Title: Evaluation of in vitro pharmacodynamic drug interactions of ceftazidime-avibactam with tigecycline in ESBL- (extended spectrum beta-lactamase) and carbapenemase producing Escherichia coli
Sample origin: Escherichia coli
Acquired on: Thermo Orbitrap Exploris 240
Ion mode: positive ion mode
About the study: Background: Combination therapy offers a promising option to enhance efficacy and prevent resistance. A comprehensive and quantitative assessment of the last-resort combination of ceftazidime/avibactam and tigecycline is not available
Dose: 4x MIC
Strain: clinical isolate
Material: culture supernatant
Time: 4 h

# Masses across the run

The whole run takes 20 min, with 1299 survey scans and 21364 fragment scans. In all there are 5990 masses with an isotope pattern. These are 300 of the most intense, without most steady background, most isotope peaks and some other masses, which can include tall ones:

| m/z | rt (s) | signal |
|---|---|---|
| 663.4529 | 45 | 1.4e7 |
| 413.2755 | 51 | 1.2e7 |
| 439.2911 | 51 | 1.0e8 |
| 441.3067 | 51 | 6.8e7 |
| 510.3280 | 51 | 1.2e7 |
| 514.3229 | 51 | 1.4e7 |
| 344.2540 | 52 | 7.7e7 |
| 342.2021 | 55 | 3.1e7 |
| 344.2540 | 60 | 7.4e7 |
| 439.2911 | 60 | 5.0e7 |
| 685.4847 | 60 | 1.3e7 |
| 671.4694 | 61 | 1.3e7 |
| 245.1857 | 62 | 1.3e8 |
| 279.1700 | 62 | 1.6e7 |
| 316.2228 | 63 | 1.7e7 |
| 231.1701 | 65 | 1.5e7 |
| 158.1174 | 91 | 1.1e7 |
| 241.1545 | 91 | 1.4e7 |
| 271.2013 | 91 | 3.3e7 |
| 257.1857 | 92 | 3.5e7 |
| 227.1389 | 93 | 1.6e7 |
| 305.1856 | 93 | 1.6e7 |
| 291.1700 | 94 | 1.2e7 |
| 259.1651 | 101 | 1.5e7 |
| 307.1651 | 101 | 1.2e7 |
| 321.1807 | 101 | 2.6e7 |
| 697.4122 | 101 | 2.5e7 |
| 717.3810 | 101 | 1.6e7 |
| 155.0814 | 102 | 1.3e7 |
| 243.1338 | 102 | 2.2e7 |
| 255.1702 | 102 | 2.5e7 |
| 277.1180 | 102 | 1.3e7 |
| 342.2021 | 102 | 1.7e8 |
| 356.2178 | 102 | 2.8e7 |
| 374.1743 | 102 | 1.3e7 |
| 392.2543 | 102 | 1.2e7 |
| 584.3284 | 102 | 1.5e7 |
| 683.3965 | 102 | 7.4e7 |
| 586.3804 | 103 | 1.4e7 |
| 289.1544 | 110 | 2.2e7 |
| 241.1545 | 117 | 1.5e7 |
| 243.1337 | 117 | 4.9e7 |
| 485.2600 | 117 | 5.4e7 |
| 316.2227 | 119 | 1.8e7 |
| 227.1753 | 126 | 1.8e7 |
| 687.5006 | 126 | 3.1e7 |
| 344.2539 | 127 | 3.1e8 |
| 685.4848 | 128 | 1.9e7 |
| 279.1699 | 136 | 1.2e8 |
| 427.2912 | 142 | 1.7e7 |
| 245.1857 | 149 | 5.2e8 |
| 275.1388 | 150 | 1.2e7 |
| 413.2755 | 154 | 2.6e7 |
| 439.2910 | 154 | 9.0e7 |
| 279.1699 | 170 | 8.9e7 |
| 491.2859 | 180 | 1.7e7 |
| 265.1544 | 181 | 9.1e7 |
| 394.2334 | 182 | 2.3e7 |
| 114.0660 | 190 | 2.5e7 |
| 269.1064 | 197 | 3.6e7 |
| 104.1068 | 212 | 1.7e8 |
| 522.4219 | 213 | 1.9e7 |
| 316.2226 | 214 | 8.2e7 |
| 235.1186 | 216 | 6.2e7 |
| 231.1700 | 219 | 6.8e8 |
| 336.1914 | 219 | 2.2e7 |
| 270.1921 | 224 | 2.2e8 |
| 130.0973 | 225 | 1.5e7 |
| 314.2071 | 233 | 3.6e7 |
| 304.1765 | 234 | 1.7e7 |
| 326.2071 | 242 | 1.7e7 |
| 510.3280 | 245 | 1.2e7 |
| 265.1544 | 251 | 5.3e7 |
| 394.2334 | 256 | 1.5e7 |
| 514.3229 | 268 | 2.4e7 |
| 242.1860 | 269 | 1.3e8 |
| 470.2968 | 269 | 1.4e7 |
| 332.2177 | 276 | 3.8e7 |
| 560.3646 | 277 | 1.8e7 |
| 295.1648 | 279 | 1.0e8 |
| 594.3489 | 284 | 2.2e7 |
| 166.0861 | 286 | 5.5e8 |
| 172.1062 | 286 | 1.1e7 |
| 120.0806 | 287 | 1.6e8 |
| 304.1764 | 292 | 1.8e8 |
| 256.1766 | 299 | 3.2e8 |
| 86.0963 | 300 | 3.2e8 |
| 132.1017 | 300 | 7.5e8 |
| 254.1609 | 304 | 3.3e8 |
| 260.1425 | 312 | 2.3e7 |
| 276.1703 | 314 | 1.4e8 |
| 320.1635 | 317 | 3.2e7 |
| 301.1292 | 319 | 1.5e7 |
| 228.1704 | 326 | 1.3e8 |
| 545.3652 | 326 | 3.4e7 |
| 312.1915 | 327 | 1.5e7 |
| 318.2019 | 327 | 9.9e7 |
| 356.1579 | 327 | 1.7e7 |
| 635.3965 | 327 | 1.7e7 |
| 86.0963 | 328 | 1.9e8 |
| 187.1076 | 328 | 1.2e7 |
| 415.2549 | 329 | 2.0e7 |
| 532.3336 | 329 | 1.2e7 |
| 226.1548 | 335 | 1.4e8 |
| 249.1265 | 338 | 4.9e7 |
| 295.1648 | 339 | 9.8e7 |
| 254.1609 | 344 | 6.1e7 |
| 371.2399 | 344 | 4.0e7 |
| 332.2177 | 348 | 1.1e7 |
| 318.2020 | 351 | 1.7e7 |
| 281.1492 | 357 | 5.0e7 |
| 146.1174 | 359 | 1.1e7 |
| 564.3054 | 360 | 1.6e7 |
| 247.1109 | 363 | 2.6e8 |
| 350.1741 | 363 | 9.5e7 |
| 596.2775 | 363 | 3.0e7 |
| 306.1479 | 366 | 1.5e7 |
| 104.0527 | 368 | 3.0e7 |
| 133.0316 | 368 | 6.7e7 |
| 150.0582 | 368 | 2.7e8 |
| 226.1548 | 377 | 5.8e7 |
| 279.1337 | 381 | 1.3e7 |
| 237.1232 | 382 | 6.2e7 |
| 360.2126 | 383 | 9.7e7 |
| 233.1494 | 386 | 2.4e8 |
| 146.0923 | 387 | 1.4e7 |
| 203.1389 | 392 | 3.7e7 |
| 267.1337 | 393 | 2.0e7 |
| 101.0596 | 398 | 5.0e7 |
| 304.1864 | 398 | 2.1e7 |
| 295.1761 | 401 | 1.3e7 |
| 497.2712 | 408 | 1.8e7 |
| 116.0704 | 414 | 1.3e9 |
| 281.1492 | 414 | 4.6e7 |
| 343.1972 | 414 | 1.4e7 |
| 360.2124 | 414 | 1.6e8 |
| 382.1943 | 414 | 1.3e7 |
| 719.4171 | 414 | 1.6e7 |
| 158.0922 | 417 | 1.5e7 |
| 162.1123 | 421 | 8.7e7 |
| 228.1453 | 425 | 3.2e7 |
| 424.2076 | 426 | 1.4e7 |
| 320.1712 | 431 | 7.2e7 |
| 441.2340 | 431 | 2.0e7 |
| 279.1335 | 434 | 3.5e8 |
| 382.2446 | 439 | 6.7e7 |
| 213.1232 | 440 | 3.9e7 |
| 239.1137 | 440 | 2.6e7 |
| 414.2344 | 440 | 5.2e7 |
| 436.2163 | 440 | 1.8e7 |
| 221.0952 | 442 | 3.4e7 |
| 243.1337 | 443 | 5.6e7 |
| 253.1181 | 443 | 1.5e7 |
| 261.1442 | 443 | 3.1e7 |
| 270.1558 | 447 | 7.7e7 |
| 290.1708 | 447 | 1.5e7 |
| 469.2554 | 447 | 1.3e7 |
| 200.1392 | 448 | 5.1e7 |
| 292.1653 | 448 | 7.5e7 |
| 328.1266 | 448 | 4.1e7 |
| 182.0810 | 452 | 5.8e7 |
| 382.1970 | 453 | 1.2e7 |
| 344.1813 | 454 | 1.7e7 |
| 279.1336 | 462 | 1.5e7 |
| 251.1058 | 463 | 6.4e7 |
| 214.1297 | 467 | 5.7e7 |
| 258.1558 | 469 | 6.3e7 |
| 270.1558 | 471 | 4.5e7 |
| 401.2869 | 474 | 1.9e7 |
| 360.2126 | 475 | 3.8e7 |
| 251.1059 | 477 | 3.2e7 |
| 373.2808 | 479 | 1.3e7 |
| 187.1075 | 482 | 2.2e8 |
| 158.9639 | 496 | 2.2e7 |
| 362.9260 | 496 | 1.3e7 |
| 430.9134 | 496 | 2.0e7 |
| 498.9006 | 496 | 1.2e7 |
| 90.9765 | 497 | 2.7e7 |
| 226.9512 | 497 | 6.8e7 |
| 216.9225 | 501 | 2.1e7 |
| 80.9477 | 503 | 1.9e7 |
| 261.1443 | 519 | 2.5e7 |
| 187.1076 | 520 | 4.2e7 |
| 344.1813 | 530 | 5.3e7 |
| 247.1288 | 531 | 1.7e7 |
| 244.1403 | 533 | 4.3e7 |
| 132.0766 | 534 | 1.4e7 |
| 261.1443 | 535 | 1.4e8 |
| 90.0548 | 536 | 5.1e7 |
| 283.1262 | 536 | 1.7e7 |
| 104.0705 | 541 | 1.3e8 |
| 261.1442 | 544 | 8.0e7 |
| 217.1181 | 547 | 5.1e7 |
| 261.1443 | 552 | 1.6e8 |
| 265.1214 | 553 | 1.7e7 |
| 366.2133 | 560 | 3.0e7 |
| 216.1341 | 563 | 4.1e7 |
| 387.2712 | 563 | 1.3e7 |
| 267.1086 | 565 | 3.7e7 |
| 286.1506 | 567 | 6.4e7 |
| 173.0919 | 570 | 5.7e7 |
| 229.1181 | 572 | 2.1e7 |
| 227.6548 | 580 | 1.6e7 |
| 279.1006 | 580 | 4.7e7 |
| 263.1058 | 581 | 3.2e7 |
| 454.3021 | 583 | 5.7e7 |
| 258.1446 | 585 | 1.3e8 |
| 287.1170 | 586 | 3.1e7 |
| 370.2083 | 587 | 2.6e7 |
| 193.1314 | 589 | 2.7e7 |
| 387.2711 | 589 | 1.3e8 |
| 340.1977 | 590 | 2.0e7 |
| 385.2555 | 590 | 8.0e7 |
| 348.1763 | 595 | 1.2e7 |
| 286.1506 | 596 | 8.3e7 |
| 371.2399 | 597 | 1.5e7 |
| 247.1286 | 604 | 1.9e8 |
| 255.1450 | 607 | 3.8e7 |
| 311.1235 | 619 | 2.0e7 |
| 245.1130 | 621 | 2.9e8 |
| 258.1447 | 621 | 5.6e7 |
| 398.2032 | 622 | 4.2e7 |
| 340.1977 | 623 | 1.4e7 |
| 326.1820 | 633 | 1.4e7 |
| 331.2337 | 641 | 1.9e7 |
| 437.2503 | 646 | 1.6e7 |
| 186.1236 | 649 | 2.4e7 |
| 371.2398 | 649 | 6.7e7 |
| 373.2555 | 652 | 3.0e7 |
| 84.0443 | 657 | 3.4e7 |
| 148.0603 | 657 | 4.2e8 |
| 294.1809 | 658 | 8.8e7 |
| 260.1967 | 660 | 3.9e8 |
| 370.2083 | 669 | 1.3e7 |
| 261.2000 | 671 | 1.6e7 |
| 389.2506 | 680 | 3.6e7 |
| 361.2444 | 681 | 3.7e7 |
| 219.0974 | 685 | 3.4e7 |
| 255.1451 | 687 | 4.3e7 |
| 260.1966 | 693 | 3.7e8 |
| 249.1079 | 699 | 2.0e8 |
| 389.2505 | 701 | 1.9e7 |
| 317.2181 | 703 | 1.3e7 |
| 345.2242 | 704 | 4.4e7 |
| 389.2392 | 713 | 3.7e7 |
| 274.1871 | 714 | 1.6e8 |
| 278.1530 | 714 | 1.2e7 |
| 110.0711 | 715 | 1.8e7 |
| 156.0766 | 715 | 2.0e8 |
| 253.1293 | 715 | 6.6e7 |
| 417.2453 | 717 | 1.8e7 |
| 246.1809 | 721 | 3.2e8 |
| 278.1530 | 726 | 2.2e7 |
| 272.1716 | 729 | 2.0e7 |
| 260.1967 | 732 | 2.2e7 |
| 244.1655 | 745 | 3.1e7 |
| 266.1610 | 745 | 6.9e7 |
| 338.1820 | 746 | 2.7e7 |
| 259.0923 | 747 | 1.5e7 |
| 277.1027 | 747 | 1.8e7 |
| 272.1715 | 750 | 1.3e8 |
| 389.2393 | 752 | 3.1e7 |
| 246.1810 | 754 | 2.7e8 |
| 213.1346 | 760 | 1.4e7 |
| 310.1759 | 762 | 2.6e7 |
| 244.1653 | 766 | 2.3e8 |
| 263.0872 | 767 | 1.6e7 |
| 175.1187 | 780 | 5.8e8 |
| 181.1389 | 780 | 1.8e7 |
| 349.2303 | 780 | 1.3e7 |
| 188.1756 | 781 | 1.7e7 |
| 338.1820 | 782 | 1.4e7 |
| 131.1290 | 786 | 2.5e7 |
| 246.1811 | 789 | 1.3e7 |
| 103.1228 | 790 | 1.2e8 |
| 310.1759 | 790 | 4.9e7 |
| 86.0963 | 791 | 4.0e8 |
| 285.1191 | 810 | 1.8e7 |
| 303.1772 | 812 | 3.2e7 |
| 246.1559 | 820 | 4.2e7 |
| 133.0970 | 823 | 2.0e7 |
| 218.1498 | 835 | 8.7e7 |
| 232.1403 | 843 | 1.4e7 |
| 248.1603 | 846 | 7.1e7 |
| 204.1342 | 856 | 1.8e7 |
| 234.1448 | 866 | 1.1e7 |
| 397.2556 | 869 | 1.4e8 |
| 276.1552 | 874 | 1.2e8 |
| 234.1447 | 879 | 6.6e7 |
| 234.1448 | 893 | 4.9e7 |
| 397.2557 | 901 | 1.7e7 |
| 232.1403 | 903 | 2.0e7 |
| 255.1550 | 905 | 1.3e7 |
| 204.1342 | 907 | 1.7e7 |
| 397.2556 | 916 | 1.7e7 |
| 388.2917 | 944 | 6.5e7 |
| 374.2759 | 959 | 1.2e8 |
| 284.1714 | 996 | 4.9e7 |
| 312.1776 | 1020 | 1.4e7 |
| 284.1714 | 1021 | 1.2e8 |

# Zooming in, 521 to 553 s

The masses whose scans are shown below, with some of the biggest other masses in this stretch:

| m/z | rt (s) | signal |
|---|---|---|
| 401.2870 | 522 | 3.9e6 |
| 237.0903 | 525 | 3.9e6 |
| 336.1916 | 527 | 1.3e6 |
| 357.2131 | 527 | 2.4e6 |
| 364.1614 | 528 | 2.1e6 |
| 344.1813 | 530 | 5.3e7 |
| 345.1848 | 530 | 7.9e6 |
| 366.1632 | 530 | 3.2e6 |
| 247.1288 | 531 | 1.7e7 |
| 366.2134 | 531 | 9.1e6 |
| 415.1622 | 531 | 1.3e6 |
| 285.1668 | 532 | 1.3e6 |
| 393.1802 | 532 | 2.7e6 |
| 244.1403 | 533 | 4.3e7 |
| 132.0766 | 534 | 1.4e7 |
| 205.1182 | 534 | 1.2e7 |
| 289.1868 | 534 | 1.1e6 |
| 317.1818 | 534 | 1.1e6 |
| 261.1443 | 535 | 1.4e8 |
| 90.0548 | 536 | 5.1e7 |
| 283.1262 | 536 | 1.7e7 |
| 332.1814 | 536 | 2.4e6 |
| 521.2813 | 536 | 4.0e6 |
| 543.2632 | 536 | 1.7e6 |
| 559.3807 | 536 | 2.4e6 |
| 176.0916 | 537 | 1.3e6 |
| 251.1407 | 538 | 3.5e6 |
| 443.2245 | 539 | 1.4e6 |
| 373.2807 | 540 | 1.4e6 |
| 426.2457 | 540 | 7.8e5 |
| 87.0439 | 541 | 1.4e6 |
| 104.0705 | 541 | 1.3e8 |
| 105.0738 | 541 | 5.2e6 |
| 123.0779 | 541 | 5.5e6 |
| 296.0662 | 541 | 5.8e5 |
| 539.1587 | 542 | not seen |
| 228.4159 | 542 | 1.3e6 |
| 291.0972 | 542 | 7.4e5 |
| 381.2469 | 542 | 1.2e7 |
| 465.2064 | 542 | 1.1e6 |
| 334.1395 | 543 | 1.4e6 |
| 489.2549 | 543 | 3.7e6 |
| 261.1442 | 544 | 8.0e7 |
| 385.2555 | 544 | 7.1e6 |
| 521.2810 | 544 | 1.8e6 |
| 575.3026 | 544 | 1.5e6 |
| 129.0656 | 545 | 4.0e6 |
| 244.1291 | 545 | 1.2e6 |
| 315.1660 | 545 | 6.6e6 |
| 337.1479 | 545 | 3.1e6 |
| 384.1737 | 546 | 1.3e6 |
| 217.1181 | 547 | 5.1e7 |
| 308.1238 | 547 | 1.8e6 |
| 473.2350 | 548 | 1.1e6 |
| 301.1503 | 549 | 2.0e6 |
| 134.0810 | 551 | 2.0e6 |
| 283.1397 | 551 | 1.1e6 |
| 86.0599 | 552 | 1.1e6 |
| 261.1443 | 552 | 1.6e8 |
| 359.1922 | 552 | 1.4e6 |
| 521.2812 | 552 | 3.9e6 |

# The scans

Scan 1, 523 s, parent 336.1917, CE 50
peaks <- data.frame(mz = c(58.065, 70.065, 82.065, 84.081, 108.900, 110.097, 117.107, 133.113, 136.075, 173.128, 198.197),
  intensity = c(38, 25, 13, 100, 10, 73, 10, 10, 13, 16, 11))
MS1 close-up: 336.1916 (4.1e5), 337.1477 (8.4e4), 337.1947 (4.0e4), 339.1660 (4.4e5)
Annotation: Ion C17H26N3O4+, likely [M+H]+ of C17H25N3O4; structure open. Estimated probability 0.97.
Ranked candidates for C17H25N3O4 [M+H]+:
NCCCN1CCCC1C(=O)NC(Cc1ccc(O)cc1)C(=O)O (in silico) (0.12)
none of these (0.88)
Peak assignments:
173.128 = C8H17N2O2+
136.075 = C8H10NO+
110.097 = C7H12N+
84.081 = C5H10N+
82.065 = C5H8N+
70.065 = C4H8N+
58.065 = C3H8N+

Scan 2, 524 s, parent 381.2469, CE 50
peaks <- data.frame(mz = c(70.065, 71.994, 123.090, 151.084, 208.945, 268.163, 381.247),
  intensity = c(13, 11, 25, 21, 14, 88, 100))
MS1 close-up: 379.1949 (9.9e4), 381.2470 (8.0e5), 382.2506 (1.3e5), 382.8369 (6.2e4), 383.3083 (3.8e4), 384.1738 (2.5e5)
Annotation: Ion C17H34N4NaO4+, likely [M+Na]+ of C17H34N4O4; structure open. Estimated probability 0.96.
Peak assignments:
381.247 = C17H34N4NaO4+ (precursor)
268.163 = C11H23N3NaO3+
151.084 = C6H12N2NaO+
123.090 = C5H12N2Na+
70.065 = C4H8N+

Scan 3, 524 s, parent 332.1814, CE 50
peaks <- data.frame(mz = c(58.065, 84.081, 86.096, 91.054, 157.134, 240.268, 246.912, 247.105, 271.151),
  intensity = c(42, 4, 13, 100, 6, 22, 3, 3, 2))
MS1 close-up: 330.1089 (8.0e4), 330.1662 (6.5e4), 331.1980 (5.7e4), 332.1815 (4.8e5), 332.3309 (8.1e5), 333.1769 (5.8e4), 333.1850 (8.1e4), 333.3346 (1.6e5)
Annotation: Ion C14H26N3O6+, likely [M+H]+ of C14H25N3O6; structure open. Estimated probability 0.97.
Ranked candidates for C14H25N3O6 [M+H]+:
Ile-Ala-Glu, CCC(C)C(N)C(=O)NC(C)C(=O)NC(CCC(=O)O)C(=O)O (0.27)
Ala-Ile-Glu, CCC(C)C(NC(=O)C(C)N)C(=O)NC(CCC(=O)O)C(=O)O (0.13)
none of these (0.60)
Peak assignments:
157.134 = C8H17N2O+
91.054 = C7H7+
86.096 = C5H12N+
58.065 = C3H8N+

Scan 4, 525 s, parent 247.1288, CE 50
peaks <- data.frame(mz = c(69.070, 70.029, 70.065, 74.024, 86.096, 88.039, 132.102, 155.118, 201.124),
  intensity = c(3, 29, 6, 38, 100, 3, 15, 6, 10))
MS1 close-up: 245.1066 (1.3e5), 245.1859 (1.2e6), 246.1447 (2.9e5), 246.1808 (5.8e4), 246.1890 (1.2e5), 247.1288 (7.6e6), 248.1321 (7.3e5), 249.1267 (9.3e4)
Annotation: Ion C10H19N2O5+, likely [M+H]+ of C10H18N2O5; structure open. Estimated probability 0.98.
Ranked candidates for C10H18N2O5 [M+H]+:
beta-Aspartylleucine, CC(C)CC(NC(=O)CC(N)C(=O)O)C(=O)O (0.43)
Asp-Ile, CCC(C)C(NC(=O)C(N)CC(=O)O)C(=O)O (0.03)
none of these (0.54)
Peak assignments:
201.124 = C9H17N2O3+
155.118 = C8H15N2O+
132.102 = C6H14NO2+
86.096 = C5H12N+
74.024 = C2H4NO2+
70.065 = C4H8N+
70.029 = C3H4NO+

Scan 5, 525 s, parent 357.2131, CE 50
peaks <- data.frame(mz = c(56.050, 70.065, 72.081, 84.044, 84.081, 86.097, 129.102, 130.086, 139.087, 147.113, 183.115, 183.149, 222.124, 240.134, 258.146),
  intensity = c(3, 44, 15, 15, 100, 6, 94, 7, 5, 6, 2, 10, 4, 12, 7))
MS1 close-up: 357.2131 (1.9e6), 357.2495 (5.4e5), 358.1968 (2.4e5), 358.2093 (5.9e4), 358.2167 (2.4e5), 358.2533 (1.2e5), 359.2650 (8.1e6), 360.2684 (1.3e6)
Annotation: The ion is C16H29N4O5+. Estimated probability 0.99.
Peak assignments:
240.134 = C11H18N3O3+
222.124 = C11H16N3O2+
183.149 = C10H19N2O+
147.113 = C6H15N2O2+
139.087 = C7H11N2O+
130.086 = C6H12NO2+
129.102 = C6H13N2O+
86.097 = C5H12N+
84.081 = C5H10N+
84.044 = C4H6NO+
72.081 = C4H10N+
70.065 = C4H8N+

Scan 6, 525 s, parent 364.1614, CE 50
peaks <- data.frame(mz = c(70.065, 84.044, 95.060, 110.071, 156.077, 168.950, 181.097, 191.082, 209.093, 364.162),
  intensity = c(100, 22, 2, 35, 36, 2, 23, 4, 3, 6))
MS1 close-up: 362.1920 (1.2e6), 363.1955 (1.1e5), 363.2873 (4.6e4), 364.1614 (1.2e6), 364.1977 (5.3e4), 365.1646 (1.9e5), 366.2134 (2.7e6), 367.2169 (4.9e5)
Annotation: Ion C16H22N5O5+, likely [M+H]+ of C16H21N5O5; structure open. Estimated probability 0.92.
Ranked candidates:
O=C1CCC(C(=O)N2CCCC2C(=O)NC(Cc2cnc[nH]2)C(=O)O)N1 as [M+H]+ (in silico) (0.17)
NC(CCC(=O)O)C(=O)N1CCCC1C(=O)NC(Cc1cnc[nH]1)C(=O)O as [M+H-H2O]+ (0.08)
O=C1CCC(C(=O)NC(CC2C=NC=N2)C(=O)N2CCCC2C(=O)O)N1 as [M+H]+ (0.03)
none of these (0.72)
Peak assignments:
364.162 = C16H22N5O5+ (precursor)
181.097 = C9H13N2O2+
156.077 = C6H10N3O2+
110.071 = C5H8N3+
84.044 = C4H6NO+
70.065 = C4H8N+

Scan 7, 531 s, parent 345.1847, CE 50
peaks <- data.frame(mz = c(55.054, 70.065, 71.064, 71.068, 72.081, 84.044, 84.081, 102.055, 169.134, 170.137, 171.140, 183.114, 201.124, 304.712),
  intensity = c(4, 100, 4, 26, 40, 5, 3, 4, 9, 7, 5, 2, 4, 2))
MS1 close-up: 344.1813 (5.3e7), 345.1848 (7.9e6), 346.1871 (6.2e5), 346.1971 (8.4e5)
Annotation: [M+H]+ of C15H25N3O6; a weak lead is Pro-Val-Glu, CC(C)C(NC(=O)C1CCCN1)C(=O)NC(CCC(=O)O)C(=O)O or something close to it. What was isolated is the M+1 isotope of that ion. Estimated probability 0.69.

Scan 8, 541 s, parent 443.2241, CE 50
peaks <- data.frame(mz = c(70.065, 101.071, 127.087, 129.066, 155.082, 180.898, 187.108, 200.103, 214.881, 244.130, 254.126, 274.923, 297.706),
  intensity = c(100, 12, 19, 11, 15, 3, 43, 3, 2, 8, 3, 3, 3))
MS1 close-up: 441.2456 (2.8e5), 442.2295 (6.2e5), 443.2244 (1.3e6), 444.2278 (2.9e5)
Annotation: Ion C18H31N6O7+, likely [M+H]+ of C18H30N6O7; structure open. Estimated probability 0.84.
Ranked candidates for C18H30N6O7 [M+H]+:
CC(N)C(=O)NCC(=O)NC(C)C(=O)NCC(=O)N1CCCC1C(=O)NC(C)C(=O)O (in silico) (0.06)
CC(NC(=O)C1CCCN1C(=O)CNC(=O)C(C)NC(=O)C(C)NC(=O)CN)C(=O)O (in silico) (0.05)
none of these (0.89)
Peak assignments:
244.130 = C10H18N3O4+
187.108 = C8H15N2O3+
155.082 = C7H11N2O2+
129.066 = C5H9N2O2+
127.087 = C6H11N2O+
101.071 = C4H9N2O+
70.065 = C4H8N+

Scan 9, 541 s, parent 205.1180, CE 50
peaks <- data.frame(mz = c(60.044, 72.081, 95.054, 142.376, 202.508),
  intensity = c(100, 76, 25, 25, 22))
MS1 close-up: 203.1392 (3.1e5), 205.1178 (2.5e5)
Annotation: Ion C8H17N2O4+, likely [M+H]+ of C8H16N2O4; structure open. Estimated probability 0.72.
Ranked candidates for C8H16N2O4 [M+H]+:
CCCC(NC(=O)C(N)CO)C(=O)O (in silico) (0.10)
none of these (0.90)
Peak assignments:
72.081 = C4H10N+
60.044 = C2H6NO+

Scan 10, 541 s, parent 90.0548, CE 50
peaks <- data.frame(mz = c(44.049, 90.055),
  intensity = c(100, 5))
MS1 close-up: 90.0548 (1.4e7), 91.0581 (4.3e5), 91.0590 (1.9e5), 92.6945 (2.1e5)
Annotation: Ion C3H8NO2+, likely [M+H]+ of C3H7NO2; structure open. A better scan would help confirm this. Estimated probability 0.78.
Ranked candidates for C3H7NO2 [M+H]+:
Alanine, CC(N)C(=O)O (0.31)
Sarcosine, CNCC(=O)O (0.03)
beta-Alanine, NCCC(=O)O (0.03)
none of these (0.63)
Peak assignments:
90.055 = C3H8NO2+ (precursor)
44.049 = C2H6N+

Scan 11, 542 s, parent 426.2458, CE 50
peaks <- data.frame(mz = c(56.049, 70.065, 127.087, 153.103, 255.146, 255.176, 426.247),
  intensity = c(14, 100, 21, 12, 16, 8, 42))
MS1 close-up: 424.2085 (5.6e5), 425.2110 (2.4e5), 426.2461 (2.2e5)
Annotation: Ion formula probably C18H32N7O5+. Estimated probability 0.61.
Ranked candidates for C18H31N7O5 [M+H]+:
NCC(=O)N1CCCC1C(=O)NC(CCCN=C(N)N)C(=O)N1CCCC1C(=O)O (0.07)
N=C(N)NCCCC(NC(=O)C1CCCN1C(=O)C1CCCN1C(=O)CN)C(=O)O (in silico) (0.06)
none of these (0.87)
Peak assignments:
426.247 = C18H32N7O5+ (precursor)
153.103 = C8H13N2O+
127.087 = C6H11N2O+
70.065 = C4H8N+
56.049 = C3H6N+

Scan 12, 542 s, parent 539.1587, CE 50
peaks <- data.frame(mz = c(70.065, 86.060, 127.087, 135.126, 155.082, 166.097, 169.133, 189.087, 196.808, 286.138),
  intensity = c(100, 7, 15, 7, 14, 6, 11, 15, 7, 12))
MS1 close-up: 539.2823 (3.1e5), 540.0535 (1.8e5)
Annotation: Small ions: 169.133 C9H17N2O+, 166.097 C8H12N3O+, 155.082 C7H11N2O2+, 127.087 C6H11N2O+, 86.060 C4H8NO+, 70.065 C4H8N+. No confident formula. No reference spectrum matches.

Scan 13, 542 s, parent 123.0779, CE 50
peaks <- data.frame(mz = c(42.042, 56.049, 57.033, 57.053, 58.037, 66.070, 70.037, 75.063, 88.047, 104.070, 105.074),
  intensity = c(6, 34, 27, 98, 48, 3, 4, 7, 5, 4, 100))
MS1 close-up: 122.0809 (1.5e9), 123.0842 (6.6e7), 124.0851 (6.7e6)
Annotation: Small ions: 57.033 C3H5O+, 56.049 C3H6N+. No confident formula. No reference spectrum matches. The spectrum may be mixed.

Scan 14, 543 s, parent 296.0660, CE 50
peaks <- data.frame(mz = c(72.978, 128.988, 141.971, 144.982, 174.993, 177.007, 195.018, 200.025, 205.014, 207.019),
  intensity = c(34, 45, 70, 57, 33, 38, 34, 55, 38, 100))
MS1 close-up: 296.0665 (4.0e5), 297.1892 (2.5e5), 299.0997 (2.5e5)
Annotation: Reads as iron adduct ion (FeC8H20N2O6+). Estimated probability 0.56.

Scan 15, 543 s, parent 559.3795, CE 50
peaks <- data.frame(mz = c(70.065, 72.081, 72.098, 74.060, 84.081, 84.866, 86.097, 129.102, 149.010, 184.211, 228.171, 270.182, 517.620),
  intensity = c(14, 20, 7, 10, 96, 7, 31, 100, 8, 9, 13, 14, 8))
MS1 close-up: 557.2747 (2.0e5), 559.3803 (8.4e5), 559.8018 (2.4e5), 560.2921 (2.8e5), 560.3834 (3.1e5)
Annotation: Ion C26H51N6O7+, likely [M+H]+ of C26H50N6O7; structure open. Estimated probability 0.98. Class: Carboxylic acids and derivatives.
Peak assignments:
228.171 = C11H22N3O2+
129.102 = C6H13N2O+
86.097 = C5H12N+
84.081 = C5H10N+
74.060 = C3H8NO+
72.081 = C4H10N+
70.065 = C4H8N+

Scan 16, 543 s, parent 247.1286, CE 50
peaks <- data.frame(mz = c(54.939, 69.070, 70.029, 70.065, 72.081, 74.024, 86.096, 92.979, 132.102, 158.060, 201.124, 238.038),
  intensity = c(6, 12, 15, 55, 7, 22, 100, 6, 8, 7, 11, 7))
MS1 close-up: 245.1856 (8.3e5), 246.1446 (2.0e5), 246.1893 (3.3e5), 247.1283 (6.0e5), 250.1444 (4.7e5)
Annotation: Ion C10H19N2O5+, likely [M+H]+ of C10H18N2O5; structure open. Estimated probability 0.97.
Ranked candidates for C10H18N2O5 [M+H]+:
Ile-Asp, CCC(C)C(N)C(=O)NC(CC(=O)O)C(=O)O (0.10)
Leu-Asp, CC(C)CC(N)C(=O)NC(CC(=O)O)C(=O)O (0.04)
beta-Aspartylleucine, CC(C)CC(NC(=O)CC(N)C(=O)O)C(=O)O (0.04)
none of these (0.82)
Peak assignments:
201.124 = C9H17N2O3+
158.060 = C10H8NO+
132.102 = C6H14NO2+
86.096 = C5H12N+
74.024 = C2H4NO2+
72.081 = C4H10N+
70.065 = C4H8N+
70.029 = C3H4NO+
69.070 = C5H9+

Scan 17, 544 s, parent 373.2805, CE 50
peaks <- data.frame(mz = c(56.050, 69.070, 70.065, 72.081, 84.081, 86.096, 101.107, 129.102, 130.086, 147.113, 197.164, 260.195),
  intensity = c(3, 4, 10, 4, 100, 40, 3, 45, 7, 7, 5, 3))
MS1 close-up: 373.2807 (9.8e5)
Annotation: [M+H]+ of C18H36N4O4; a weak lead is Leu-Lys-Leu, CC(C)CC(N)C(=O)NC(CCCCN)C(=O)NC(CC(C)C)C(=O)O or something close to it. Estimated probability 0.52.
Peak assignments:
197.164 = C11H21N2O+
147.113 = C6H15N2O2+
130.086 = C6H12NO2+
129.102 = C6H13N2O+
86.096 = C5H12N+
84.081 = C5H10N+
72.081 = C4H10N+
70.065 = C4H8N+
69.070 = C5H9+

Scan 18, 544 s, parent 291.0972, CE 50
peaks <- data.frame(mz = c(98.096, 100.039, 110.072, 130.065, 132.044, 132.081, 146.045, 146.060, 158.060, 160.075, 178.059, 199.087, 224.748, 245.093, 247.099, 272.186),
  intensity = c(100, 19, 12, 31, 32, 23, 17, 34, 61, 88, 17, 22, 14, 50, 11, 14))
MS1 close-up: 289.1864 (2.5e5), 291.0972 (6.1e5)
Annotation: Ion C14H15N2O5+, likely [M+H]+ of C14H14N2O5; structure open. Estimated probability 0.91.
Peak assignments:
245.093 = C13H13N2O3+
199.087 = C12H11N2O+
160.075 = C10H10NO+
158.060 = C10H8NO+
146.060 = C9H8NO+
146.045 = C5H8NO4+
132.081 = C9H10N+
132.044 = C8H6NO+
130.065 = C9H8N+
100.039 = C4H6NO2+

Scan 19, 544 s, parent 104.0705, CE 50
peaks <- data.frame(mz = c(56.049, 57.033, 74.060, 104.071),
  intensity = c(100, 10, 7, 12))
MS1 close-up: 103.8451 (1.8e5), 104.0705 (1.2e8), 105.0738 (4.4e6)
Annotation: The ion is C4H10NO2+. Estimated probability 1.00.
Peak assignments:
104.071 = C4H10NO2+ (precursor)
74.060 = C3H8NO+
57.033 = C3H5O+
56.049 = C3H6N+

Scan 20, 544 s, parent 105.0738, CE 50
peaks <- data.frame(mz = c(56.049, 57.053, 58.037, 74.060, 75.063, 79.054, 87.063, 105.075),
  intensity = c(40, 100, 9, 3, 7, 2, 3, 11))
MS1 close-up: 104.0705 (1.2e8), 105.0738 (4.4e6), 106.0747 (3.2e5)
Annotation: The ion is C4H10NO2+. What was isolated is the M+1 isotope of that ion.

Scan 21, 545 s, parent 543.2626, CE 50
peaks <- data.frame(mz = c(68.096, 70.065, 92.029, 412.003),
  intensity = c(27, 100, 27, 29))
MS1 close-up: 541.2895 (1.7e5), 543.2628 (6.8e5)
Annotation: Likely Leu-Glu, CC(C)CC(N)C(=O)NC(CCC(=O)O)C(=O)O or a close isomer (C11H20N2O5, [2M+Na]+). Another ion of the same compound would help confirm this. Estimated probability 0.81.
Peak assignments:
70.065 = C4H8N+

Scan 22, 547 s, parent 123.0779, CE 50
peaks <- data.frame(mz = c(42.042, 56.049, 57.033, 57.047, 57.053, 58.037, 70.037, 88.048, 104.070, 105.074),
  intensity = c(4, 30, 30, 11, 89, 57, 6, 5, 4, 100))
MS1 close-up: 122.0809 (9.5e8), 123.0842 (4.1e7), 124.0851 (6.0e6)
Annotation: Small ions: 57.033 C3H5O+, 56.049 C3H6N+. No confident formula. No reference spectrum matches. The spectrum may be mixed.

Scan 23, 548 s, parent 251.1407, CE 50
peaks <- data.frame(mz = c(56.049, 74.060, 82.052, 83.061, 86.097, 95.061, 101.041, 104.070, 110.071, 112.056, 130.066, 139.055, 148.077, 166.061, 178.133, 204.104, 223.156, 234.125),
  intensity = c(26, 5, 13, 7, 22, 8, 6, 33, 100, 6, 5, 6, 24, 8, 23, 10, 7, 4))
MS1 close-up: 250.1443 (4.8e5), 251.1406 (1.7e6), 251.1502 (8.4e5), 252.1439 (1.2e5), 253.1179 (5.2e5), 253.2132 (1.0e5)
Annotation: Small ions: 104.070 C4H10NO2+, 95.061 C5H7N2+, 86.097 C5H12N+, 83.061 C4H7N2+, 56.049 C3H6N+. No confident formula. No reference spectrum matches.

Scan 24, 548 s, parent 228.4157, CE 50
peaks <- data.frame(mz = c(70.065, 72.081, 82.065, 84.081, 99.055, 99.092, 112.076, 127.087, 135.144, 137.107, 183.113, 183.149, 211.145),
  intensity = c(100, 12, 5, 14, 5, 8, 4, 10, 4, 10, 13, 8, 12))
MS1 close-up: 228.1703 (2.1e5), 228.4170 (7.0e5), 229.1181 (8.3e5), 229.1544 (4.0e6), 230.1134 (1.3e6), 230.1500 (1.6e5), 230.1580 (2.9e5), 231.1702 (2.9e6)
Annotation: No confident formula. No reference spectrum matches.

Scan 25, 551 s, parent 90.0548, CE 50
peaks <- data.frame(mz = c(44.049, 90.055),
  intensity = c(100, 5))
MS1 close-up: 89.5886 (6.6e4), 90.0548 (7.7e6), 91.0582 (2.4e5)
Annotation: Ion C3H8NO2+, likely [M+H]+ of C3H7NO2; structure open. A better scan would help confirm this. Estimated probability 0.92.
Ranked candidates for C3H7NO2 [M+H]+:
Alanine, CC(N)C(=O)O (0.46)
Sarcosine, CNCC(=O)O (0.12)
none of these (0.42)
Peak assignments:
90.055 = C3H8NO2+ (precursor)
44.049 = C2H6N+

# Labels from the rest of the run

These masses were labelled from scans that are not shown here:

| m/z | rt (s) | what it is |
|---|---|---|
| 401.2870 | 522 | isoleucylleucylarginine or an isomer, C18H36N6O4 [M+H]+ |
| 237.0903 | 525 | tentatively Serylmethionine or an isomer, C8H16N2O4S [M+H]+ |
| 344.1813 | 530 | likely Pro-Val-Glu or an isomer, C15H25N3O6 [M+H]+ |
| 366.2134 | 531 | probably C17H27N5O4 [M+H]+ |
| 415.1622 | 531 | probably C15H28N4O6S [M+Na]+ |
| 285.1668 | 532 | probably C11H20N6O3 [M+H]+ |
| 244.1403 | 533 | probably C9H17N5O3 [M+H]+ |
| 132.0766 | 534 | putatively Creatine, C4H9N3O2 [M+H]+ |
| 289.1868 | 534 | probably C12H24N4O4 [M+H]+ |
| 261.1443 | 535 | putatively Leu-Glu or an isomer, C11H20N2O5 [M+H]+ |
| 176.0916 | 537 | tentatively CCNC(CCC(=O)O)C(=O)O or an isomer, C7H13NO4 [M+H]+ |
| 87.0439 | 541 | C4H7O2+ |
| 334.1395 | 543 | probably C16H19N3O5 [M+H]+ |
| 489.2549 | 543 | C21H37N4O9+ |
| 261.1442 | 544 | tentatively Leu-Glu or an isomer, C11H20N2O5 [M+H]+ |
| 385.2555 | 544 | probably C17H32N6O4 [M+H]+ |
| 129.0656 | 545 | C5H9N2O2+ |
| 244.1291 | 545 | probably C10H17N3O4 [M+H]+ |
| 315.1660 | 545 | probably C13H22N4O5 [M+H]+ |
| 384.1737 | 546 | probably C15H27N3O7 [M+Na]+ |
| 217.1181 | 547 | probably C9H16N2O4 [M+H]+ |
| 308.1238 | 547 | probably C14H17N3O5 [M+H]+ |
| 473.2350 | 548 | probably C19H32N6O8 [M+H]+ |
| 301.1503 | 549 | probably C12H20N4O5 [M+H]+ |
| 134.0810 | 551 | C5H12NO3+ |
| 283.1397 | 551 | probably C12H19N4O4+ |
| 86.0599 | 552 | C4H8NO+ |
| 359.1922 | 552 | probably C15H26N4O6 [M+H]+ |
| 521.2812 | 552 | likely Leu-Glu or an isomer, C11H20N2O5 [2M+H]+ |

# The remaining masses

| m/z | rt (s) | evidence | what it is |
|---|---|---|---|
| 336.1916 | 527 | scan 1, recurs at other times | probably C17H25N3O4 [M+H]+ (perhaps background, or a peak's tail) |
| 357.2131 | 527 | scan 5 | C16H29N4O5+ |
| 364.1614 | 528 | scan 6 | probably C16H21N5O5 [M+H]+ |
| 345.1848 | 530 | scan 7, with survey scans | probably an isotope peak of 344.1813 |
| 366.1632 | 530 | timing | probably [M+Na]+ of the molecule that gives 344.1813 (likely Pro-Val-Glu or an isomer) |
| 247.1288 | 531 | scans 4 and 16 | probably C10H18N2O5 [M+H]+ |
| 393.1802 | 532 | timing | probably [M+H]+ of the molecule that gives 415.1622 (C15H28N4O6S) |
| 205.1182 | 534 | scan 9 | probably C8H16N2O4 [M+H]+ |
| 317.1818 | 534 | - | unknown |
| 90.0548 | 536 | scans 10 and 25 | probably C3H7NO2 [M+H]+ |
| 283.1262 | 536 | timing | probably [M+Na]+ of the molecule that gives 261.1443 (putatively Leu-Glu or an isomer) |
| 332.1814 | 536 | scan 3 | probably C14H25N3O6 [M+H]+ |
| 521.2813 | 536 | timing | probably [2M+H]+ of the molecule that gives 543.2632 (likely Leu-Glu or an isomer) |
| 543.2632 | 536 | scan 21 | likely Leu-Glu or an isomer, C11H20N2O5 [2M+Na]+ |
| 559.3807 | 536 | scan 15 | probably C26H50N6O7 [M+H]+ |
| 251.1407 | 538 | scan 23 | unknown |
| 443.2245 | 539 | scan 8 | probably C18H30N6O7 [M+H]+ |
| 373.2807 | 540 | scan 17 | tentatively Leu-Lys-Leu or an isomer, C18H36N4O4 [M+H]+ |
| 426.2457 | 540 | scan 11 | tentatively C18H32N7O5+ |
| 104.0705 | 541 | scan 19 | C4H10NO2+ |
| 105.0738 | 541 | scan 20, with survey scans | probably an isotope peak of 104.0705 |
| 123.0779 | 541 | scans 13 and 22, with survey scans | probably an isotope peak of 122.0809 |
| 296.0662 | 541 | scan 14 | probably an iron adduct ion |
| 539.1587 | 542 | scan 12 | unknown |
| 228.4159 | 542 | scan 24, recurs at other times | unknown (perhaps background, or a peak's tail) |
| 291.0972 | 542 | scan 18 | probably C14H14N2O5 [M+H]+ |
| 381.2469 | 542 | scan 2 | probably C17H34N4O4 [M+Na]+ |
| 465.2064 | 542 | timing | probably [M+Na]+ of the molecule that gives 443.2245 (C18H30N6O7) |
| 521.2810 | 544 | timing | probably [2M+H]+ of the molecule that gives 261.1442 (tentatively Leu-Glu or an isomer) |
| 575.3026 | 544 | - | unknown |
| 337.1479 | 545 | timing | probably [M+Na]+ of the molecule that gives 315.1660 (C13H22N4O5) |
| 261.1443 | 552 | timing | probably [M+H]+ of the molecule that gives 521.2812 (likely Leu-Glu or an isomer) |

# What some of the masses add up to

- At 530 s, 2 masses probably come from one molecule, likely Pro-Val-Glu or an isomer (C15H25N3O6): 344.1813 [M+H]+ and 366.1632 [M+Na]+.
- At 531 s, 2 masses probably come from one molecule, C15H28N4O6S: 415.1622 [M+Na]+ and 393.1802 [M+H]+.
- At 535 s, 2 masses probably come from one molecule, putatively Leu-Glu or an isomer (C11H20N2O5): 261.1443 [M+H]+ and 283.1262 [M+Na]+.
- At 536 s, 2 masses probably come from one molecule, likely Leu-Glu or an isomer (C11H20N2O5): 543.2632 [2M+Na]+ and 521.2813 [2M+H]+.
- At 539 s, 2 masses probably come from one molecule, C18H30N6O7: 443.2245 [M+H]+ and 465.2064 [M+Na]+.
- At 544 s, 2 masses probably come from one molecule, tentatively Leu-Glu or an isomer (C11H20N2O5): 261.1442 [M+H]+ and 521.2810 [2M+H]+.
- At 545 s, 2 masses probably come from one molecule, C13H22N4O5: 315.1660 [M+H]+ and 337.1479 [M+Na]+.
- At 552 s, 2 masses probably come from one molecule, likely Leu-Glu or an isomer (C11H20N2O5): 521.2812 [2M+H]+ and 261.1443 [M+H]+.